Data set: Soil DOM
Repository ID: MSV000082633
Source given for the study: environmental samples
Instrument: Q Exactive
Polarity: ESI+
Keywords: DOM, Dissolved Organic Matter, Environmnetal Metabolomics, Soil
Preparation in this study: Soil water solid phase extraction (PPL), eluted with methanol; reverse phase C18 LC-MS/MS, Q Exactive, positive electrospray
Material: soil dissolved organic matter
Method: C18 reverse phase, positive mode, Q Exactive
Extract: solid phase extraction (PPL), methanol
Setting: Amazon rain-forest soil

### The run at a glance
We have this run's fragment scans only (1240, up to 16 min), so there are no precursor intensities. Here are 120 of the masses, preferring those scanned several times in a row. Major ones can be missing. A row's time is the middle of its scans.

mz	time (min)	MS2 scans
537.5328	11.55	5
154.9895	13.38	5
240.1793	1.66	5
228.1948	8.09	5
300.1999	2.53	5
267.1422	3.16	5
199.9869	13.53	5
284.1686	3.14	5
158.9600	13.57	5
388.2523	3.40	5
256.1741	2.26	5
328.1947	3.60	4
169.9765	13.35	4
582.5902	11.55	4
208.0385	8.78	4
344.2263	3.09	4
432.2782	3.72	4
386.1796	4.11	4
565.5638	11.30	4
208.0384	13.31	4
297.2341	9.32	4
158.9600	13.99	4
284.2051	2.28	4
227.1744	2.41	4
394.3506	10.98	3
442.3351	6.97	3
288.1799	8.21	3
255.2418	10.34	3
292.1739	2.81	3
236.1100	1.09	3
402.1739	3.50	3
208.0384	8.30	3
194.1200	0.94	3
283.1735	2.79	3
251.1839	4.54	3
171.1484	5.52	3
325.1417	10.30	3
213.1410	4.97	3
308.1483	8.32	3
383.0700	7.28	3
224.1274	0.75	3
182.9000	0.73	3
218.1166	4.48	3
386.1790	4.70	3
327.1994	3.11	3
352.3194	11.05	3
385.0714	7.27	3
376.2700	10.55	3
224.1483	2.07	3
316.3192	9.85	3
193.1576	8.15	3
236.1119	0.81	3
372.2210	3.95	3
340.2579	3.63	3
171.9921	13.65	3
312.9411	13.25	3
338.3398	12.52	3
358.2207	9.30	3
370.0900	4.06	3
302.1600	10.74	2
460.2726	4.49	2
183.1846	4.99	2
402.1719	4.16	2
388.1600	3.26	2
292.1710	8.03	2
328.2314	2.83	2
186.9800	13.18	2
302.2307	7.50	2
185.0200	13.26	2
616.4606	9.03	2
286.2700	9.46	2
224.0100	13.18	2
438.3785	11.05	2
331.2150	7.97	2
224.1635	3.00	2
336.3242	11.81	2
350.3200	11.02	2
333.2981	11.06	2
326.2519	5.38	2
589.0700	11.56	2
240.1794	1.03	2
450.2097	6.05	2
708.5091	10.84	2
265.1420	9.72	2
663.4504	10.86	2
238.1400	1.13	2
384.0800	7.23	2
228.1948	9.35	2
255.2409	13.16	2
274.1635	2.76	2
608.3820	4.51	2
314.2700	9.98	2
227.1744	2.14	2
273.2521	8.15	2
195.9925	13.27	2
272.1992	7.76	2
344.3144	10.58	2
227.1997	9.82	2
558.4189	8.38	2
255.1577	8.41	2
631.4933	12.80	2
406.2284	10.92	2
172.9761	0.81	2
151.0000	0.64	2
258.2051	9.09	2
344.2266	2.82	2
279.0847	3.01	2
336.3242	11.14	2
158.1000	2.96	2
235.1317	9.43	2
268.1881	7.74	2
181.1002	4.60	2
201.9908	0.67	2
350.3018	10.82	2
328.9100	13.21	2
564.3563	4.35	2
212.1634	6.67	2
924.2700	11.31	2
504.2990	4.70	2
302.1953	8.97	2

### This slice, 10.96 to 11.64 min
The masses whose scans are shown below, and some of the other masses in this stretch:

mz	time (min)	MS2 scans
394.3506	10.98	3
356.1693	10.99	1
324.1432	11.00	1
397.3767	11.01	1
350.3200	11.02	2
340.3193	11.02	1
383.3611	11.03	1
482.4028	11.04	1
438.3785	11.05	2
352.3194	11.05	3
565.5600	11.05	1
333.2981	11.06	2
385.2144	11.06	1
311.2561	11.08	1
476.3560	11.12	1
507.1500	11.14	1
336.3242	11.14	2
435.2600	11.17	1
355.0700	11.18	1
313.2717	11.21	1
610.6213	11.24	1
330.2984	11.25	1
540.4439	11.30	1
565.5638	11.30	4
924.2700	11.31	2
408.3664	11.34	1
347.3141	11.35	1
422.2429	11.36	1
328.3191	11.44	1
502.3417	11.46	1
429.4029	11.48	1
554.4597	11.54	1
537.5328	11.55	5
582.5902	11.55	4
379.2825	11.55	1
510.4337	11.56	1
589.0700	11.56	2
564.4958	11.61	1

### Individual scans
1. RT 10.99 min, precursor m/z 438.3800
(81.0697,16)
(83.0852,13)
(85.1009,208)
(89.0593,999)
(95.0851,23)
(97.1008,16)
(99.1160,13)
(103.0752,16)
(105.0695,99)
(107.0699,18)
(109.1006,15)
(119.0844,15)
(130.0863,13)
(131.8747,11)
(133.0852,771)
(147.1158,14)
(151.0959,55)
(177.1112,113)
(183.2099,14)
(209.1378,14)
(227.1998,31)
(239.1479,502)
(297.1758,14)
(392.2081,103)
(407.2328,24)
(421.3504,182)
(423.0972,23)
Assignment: By mass alone: 151.0959 C6H15O4+, 133.0852 C6H13O3+, 105.0695 C8H9+, 89.0593 C4H9O2+, 85.1009 C6H13+. Often a marker: 133.0852 (polyethylene glycol unit), 89.0593 (polyethylene glycol unit); isomers are possible. No formula scored well. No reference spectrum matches.

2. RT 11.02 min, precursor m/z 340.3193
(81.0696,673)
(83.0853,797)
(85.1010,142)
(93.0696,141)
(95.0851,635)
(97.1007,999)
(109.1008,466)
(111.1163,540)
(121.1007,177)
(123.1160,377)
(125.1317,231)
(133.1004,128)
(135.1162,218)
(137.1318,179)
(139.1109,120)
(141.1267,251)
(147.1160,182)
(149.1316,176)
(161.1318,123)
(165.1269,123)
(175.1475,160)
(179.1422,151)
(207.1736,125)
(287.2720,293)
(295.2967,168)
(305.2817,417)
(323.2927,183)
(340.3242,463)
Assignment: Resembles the [M+H]+ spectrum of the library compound (NCCCCCCCCCCCCCCCC(=O)C1CCCCC1, m/z 338.3417); the precursor differs by +O -CH2. 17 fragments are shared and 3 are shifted. That gives C21H41NO2 ([M+H]+). Treat the relationship as a lead only.
Peak formulas, by exact mass:
- 81.0696 C6H9+
- 83.0853 C6H11+
- 85.1010 C6H13+
- 93.0696 C7H9+
- 95.0851 C7H11+
- 97.1007 C7H13+
- 109.1008 C8H13+
- 111.1163 C8H15+
- 121.1007 C9H13+
- 123.1160 C9H15+
- 125.1317 C9H17+
- 135.1162 C10H15+
- 149.1316 C11H17+
- 165.1269 C11H17O+
- 305.2817 C21H37O+
- 323.2927 C21H39O2+

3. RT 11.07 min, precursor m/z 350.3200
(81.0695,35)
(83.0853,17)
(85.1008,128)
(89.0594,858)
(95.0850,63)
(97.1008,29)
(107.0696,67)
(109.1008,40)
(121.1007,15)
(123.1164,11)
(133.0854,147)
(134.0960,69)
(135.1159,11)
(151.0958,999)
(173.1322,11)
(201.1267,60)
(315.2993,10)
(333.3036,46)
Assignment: By mass alone: 134.0960 C9H12N+, 133.0854 C6H13O3+, 107.0696 C4H11O3+, 95.0850 C7H11+, 89.0594 C4H9O2+, 85.1008 C6H13+. Often a marker: 89.0594 (polyethylene glycol unit); isomers are possible. No formula scored well. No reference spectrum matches.

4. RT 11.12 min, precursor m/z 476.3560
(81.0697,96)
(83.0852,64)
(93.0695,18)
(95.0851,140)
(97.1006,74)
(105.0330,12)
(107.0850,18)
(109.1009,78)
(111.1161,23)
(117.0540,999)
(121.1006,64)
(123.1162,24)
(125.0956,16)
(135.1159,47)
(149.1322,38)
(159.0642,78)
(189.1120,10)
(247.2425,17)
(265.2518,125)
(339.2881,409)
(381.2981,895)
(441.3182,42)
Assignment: Likely formula C25H46O7 ([M+NH4]+, ion C25H50NO7+). Estimated probability 0.99.
Chance of each structure for C25H46O7 [M+NH4]+:
- 0.09 CCCCCCCCCCCCCCCC(CC(=O)OC(CO)COC(C)=O)OC(C)=O
- 0.91 other
Peak formulas, by exact mass:
- 81.0697 C6H9+
- 83.0852 C6H11+
- 95.0851 C7H11+
- 97.1006 C7H13+
- 109.1009 C8H13+
- 117.0540 C5H9O3+
- 121.1006 C9H13+
- 135.1159 C10H15+
- 159.0642 C7H11O4+
- 265.2518 C18H33O+
- 339.2881 C21H39O3+
- 381.2981 C23H41O4+
- 441.3182 C25H45O6+

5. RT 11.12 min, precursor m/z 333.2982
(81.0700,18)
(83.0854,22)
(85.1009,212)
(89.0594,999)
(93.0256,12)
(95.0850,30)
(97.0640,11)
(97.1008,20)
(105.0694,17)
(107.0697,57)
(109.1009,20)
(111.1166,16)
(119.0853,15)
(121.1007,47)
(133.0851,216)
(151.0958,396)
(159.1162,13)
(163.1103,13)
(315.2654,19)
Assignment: Tentatively 2-[2-(2-tridecoxyethoxy)ethoxy]ethanol, CCCCCCCCCCCCCOCCOCCOCCO or a related isomer (C19H40O4, [M+H]+). Estimated probability 0.61. Likely class: Organooxygen compounds.
Peak formulas, by exact mass:
- 85.1009 C6H13+
- 107.0697 C4H11O3+
- 121.1007 C9H13+
- 151.0958 C6H15O4+

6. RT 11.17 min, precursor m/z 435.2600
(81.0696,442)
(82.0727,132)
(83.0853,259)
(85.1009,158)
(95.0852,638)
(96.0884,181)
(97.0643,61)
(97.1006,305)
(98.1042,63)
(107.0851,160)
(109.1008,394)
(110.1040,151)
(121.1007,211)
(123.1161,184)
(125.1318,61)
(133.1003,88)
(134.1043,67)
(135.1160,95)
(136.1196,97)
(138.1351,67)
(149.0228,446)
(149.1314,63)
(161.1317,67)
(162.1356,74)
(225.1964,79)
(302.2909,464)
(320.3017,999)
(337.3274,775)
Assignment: By mass alone: 161.1317 C12H17+, 149.1314 C11H17+, 135.1160 C10H15+, 133.1003 C10H13+, 125.1318 C9H17+, 123.1161 C9H15+, 121.1007 C9H13+, 109.1008 C8H13+, 107.0851 C8H11+, 97.1006 C7H13+, 97.0643 C6H9O+, 95.0852 C7H11+, 85.1009 C6H13+, 83.0853 C6H11+, 81.0696 C6H9+. No formula scored well. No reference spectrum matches.

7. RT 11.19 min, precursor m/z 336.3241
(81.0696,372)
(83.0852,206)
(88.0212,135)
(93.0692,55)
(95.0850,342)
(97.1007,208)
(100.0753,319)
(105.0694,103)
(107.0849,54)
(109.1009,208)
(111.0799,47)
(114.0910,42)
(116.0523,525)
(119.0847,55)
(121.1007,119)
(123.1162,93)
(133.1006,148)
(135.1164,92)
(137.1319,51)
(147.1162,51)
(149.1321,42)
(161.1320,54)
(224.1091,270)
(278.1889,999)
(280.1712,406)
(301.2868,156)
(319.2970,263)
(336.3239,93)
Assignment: Tentative composition C22H42NO+. A better scan would help confirm this. Estimated probability 0.76.
Peak formulas, by exact mass:
- 81.0696 C6H9+
- 83.0852 C6H11+
- 93.0692 C7H9+
- 95.0850 C7H11+
- 97.1007 C7H13+
- 100.0753 C5H10NO+
- 105.0694 C8H9+
- 107.0849 C8H11+
- 109.1009 C8H13+
- 111.0799 C7H11O+
- 114.0910 C6H12NO+
- 119.0847 C9H11+
- 121.1007 C9H13+
- 123.1162 C9H15+
- 133.1006 C10H13+
- 135.1164 C10H15+
- 137.1319 C10H17+
- 147.1162 C11H15+
- 149.1321 C11H17+
- 161.1320 C12H17+
- 301.2868 C22H37+
- 319.2970 C22H39O+
- 336.3239 C22H42NO+ precursor

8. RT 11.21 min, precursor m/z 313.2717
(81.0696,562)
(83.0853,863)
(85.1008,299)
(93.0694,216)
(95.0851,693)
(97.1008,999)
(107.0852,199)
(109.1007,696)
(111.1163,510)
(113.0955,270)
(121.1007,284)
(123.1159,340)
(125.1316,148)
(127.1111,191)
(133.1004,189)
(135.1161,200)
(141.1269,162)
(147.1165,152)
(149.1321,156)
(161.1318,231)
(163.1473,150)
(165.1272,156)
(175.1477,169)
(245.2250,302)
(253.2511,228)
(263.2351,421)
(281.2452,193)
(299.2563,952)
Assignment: The ion is C19H37O3+. Estimated probability 1.00. Likely class: Fatty Acyls.
Peak formulas, by exact mass:
- 81.0696 C6H9+
- 83.0853 C6H11+
- 85.1008 C6H13+
- 93.0694 C7H9+
- 95.0851 C7H11+
- 97.1008 C7H13+
- 107.0852 C8H11+
- 109.1007 C8H13+
- 111.1163 C8H15+
- 113.0955 C7H13O+
- 121.1007 C9H13+
- 123.1159 C9H15+
- 125.1316 C9H17+
- 127.1111 C8H15O+
- 133.1004 C10H13+
- 135.1161 C10H15+
- 141.1269 C9H17O+
- 147.1165 C11H15+
- 149.1321 C11H17+
- 161.1318 C12H17+
- 163.1473 C12H19+
- 165.1272 C11H17O+
- 245.2250 C18H29+
- 253.2511 C17H33O+
- 263.2351 C18H31O+
- 281.2452 C18H33O2+
- 299.2563 C18H35O3+

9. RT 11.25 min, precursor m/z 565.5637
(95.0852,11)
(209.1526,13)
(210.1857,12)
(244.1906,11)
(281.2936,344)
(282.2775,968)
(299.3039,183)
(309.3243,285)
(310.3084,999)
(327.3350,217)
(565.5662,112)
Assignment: Likely N-[2-(hexadecanoylamino)ethyl]octadecanamide, CCCCCCCCCCCCCCCCCC(=O)NCCNC(=O)CCCCCCCCCCCCCCC or a close isomer (C36H72N2O2, [M+H]+). Estimated probability 0.73. Likely class: Fatty Acyls.
Peak formulas, by exact mass:
- 281.2936 C18H37N2+
- 282.2775 C18H36NO+
- 299.3039 C18H39N2O+
- 309.3243 C20H41N2+
- 310.3084 C20H40NO+
- 327.3350 C20H43N2O+
- 565.5662 C36H73N2O2+ precursor

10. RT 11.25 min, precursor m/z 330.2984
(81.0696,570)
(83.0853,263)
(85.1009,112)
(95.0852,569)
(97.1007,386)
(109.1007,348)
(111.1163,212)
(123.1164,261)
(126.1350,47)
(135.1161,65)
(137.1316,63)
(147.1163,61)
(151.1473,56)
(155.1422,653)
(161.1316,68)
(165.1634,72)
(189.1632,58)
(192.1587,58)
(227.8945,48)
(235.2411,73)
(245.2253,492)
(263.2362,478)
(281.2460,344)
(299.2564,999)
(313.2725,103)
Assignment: The ion is C19H40NO3+. Estimated probability 0.98. Likely class: Fatty Acyls.
Peak formulas, by exact mass:
- 81.0696 C6H9+
- 83.0853 C6H11+
- 85.1009 C6H13+
- 95.0852 C7H11+
- 97.1007 C7H13+
- 109.1007 C8H13+
- 111.1163 C8H15+
- 123.1164 C9H15+
- 135.1161 C10H15+
- 137.1316 C10H17+
- 147.1163 C11H15+
- 151.1473 C11H19+
- 155.1422 C10H19O+
- 161.1316 C12H17+
- 165.1634 C12H21+
- 192.1587 C9H22NO3+
- 235.2411 C17H31+
- 245.2253 C18H29+
- 263.2362 C18H31O+
- 281.2460 C18H33O2+
- 299.2564 C18H35O3+
- 313.2725 C19H37O3+

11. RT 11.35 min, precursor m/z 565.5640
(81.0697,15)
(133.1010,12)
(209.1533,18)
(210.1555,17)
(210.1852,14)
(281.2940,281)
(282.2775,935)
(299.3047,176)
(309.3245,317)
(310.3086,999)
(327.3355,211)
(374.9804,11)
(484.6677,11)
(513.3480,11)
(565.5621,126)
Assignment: Likely N-[2-(hexadecanoylamino)ethyl]octadecanamide, CCCCCCCCCCCCCCCCCC(=O)NCCNC(=O)CCCCCCCCCCCCCCC or a close isomer (C36H72N2O2, [M+H]+). Estimated probability 0.73. Likely class: Fatty Acyls.
Peak formulas, by exact mass:
- 281.2940 C18H37N2+
- 282.2775 C18H36NO+
- 299.3047 C18H39N2O+
- 309.3245 C20H41N2+
- 310.3086 C20H40NO+
- 327.3355 C20H43N2O+
- 565.5621 C36H73N2O2+ precursor

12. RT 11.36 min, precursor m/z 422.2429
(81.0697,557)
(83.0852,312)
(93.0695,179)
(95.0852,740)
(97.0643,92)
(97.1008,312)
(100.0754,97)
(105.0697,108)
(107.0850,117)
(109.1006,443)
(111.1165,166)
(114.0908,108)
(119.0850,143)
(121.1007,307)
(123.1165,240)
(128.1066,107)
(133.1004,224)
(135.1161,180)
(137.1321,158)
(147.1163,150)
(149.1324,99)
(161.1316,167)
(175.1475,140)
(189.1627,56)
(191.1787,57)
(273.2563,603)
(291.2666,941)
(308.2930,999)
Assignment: By mass alone: 161.1316 C12H17+, 149.1324 C11H17+, 147.1163 C11H15+, 137.1321 C10H17+, 135.1161 C10H15+, 133.1004 C10H13+, 128.1066 C7H14NO+, 123.1165 C9H15+, 121.1007 C9H13+, 119.0850 C9H11+, 114.0908 C6H12NO+, 111.1165 C8H15+, 109.1006 C8H13+, 107.0850 C8H11+, 105.0697 C8H9+, 100.0754 C5H10NO+, 97.1008 C7H13+, 97.0643 C6H9O+, 95.0852 C7H11+, 93.0695 C7H9+, 83.0852 C6H11+, 81.0697 C6H9+. No formula scored well. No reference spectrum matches.

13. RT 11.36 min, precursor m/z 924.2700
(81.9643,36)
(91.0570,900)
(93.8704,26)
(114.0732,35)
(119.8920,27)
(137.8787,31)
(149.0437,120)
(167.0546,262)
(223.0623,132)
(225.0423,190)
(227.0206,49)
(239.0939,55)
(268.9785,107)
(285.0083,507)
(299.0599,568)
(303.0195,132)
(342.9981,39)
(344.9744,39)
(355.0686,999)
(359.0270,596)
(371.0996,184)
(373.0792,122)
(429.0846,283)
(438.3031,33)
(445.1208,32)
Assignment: Likely siloxane background ion. Estimated probability 0.95.

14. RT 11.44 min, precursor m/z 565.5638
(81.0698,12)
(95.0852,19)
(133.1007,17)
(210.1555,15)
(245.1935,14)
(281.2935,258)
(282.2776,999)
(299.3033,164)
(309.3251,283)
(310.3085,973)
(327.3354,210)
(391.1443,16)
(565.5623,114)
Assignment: Likely N-[2-(hexadecanoylamino)ethyl]octadecanamide, CCCCCCCCCCCCCCCCCC(=O)NCCNC(=O)CCCCCCCCCCCCCCC or a close isomer (C36H72N2O2, [M+H]+). Estimated probability 0.73. Likely class: Fatty Acyls.
Peak formulas, by exact mass:
- 281.2935 C18H37N2+
- 282.2776 C18H36NO+
- 299.3033 C18H39N2O+
- 309.3251 C20H41N2+
- 310.3085 C20H40NO+
- 327.3354 C20H43N2O+
- 565.5623 C36H73N2O2+ precursor

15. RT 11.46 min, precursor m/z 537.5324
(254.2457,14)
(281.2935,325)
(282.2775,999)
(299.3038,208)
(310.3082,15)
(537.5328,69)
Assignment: Likely N-[2-(hexadecanoylamino)ethyl]hexadecanamide, CCCCCCCCCCCCCCCC(=O)NCCNC(=O)CCCCCCCCCCCCCCC or a close isomer (C34H68N2O2, [M+H]+). Estimated probability 0.73. Likely class: Fatty Acyls.
Peak formulas, by exact mass:
- 281.2935 C18H37N2+
- 282.2775 C18H36NO+
- 299.3038 C18H39N2O+
- 537.5328 C34H69N2O2+ precursor

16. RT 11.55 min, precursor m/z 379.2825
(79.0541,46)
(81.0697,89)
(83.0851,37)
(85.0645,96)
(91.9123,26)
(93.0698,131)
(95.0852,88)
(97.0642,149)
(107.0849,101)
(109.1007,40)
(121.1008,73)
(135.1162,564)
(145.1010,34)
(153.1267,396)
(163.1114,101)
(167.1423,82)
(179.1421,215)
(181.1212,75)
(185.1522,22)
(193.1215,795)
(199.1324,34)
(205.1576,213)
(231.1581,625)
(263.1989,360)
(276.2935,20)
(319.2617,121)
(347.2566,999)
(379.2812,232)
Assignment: The ion is C23H39O4+. Estimated probability 0.97.
Peak formulas, by exact mass:
- 79.0541 C6H7+
- 81.0697 C6H9+
- 85.0645 C5H9O+
- 93.0698 C7H9+
- 95.0852 C7H11+
- 97.0642 C6H9O+
- 107.0849 C8H11+
- 121.1008 C9H13+
- 135.1162 C10H15+
- 153.1267 C10H17O+
- 163.1114 C11H15O+
- 167.1423 C11H19O+
- 179.1421 C12H19O+
- 181.1212 C11H17O2+
- 193.1215 C12H17O2+
- 205.1576 C14H21O+
- 231.1581 C12H23O4+
- 263.1989 C17H27O2+
- 319.2617 C21H35O2+
- 347.2566 C22H35O3+
- 379.2812 C23H39O4+ precursor

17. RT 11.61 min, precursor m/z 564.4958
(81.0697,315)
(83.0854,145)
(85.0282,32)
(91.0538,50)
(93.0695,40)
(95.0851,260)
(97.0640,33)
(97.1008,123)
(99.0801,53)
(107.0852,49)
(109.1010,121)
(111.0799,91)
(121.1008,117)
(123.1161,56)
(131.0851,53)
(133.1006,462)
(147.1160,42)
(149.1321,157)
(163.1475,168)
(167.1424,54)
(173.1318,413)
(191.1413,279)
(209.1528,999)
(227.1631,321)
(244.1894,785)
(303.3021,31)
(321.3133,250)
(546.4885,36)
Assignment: Tentative composition C35H66NO4+. Estimated probability 0.82.
Peak formulas, by exact mass:
- 81.0697 C6H9+
- 83.0854 C6H11+
- 91.0538 C7H7+
- 95.0851 C7H11+
- 97.1008 C7H13+
- 99.0801 C6H11O+
- 107.0852 C8H11+
- 109.1010 C8H13+
- 111.0799 C7H11O+
- 121.1008 C9H13+
- 123.1161 C9H15+
- 131.0851 C10H11+
- 133.1006 C10H13+
- 147.1160 C11H15+
- 149.1321 C11H17+
- 163.1475 C12H19+
- 167.1424 C11H19O+
- 173.1318 C13H17+
- 191.1413 C13H19O+
- 209.1528 C13H21O2+
- 227.1631 C13H23O3+
- 244.1894 C13H26NO3+
- 321.3133 C22H41O+

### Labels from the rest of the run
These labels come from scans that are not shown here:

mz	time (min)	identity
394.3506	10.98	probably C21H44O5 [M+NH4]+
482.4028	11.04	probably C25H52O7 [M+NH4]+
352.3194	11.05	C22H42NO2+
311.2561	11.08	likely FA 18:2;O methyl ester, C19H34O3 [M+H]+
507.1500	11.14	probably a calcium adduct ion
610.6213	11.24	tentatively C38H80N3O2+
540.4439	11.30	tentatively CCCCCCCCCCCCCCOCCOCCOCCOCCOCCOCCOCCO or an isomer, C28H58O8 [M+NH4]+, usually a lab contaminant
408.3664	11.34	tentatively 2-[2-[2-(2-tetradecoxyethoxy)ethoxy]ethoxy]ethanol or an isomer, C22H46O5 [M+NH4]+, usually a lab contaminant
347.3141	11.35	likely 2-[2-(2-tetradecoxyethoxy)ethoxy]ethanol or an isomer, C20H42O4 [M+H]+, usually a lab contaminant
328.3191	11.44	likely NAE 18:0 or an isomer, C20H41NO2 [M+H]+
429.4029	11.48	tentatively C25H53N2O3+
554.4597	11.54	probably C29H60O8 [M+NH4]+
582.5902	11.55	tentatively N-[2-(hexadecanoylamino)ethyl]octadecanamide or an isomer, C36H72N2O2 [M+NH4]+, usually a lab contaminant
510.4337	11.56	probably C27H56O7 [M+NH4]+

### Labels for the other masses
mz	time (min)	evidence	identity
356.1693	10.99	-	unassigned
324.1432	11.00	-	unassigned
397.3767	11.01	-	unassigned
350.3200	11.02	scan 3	unassigned
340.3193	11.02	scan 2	probably C21H41NO2 [M+H]+
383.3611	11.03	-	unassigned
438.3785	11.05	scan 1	unassigned
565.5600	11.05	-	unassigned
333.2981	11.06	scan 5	tentatively 2-[2-(2-tridecoxyethoxy)ethoxy]ethanol or an isomer, C19H40O4 [M+H]+, usually a lab contaminant
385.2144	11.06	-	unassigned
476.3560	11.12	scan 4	probably C25H46O7 [M+NH4]+
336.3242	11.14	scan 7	tentatively C22H42NO+
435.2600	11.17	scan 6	unassigned
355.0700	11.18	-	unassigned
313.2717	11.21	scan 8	C19H37O3+
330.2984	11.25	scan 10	C19H40NO3+
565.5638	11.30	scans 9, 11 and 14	likely N-[2-(hexadecanoylamino)ethyl]octadecanamide or an isomer, C36H72N2O2 [M+H]+, usually a lab contaminant
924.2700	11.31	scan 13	probably a siloxane background ion
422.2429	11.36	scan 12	unassigned
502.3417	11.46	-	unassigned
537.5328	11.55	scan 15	likely N-[2-(hexadecanoylamino)ethyl]hexadecanamide or an isomer, C34H68N2O2 [M+H]+, usually a lab contaminant
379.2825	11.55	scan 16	C23H39O4+
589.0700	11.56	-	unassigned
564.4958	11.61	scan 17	tentatively C35H66NO4+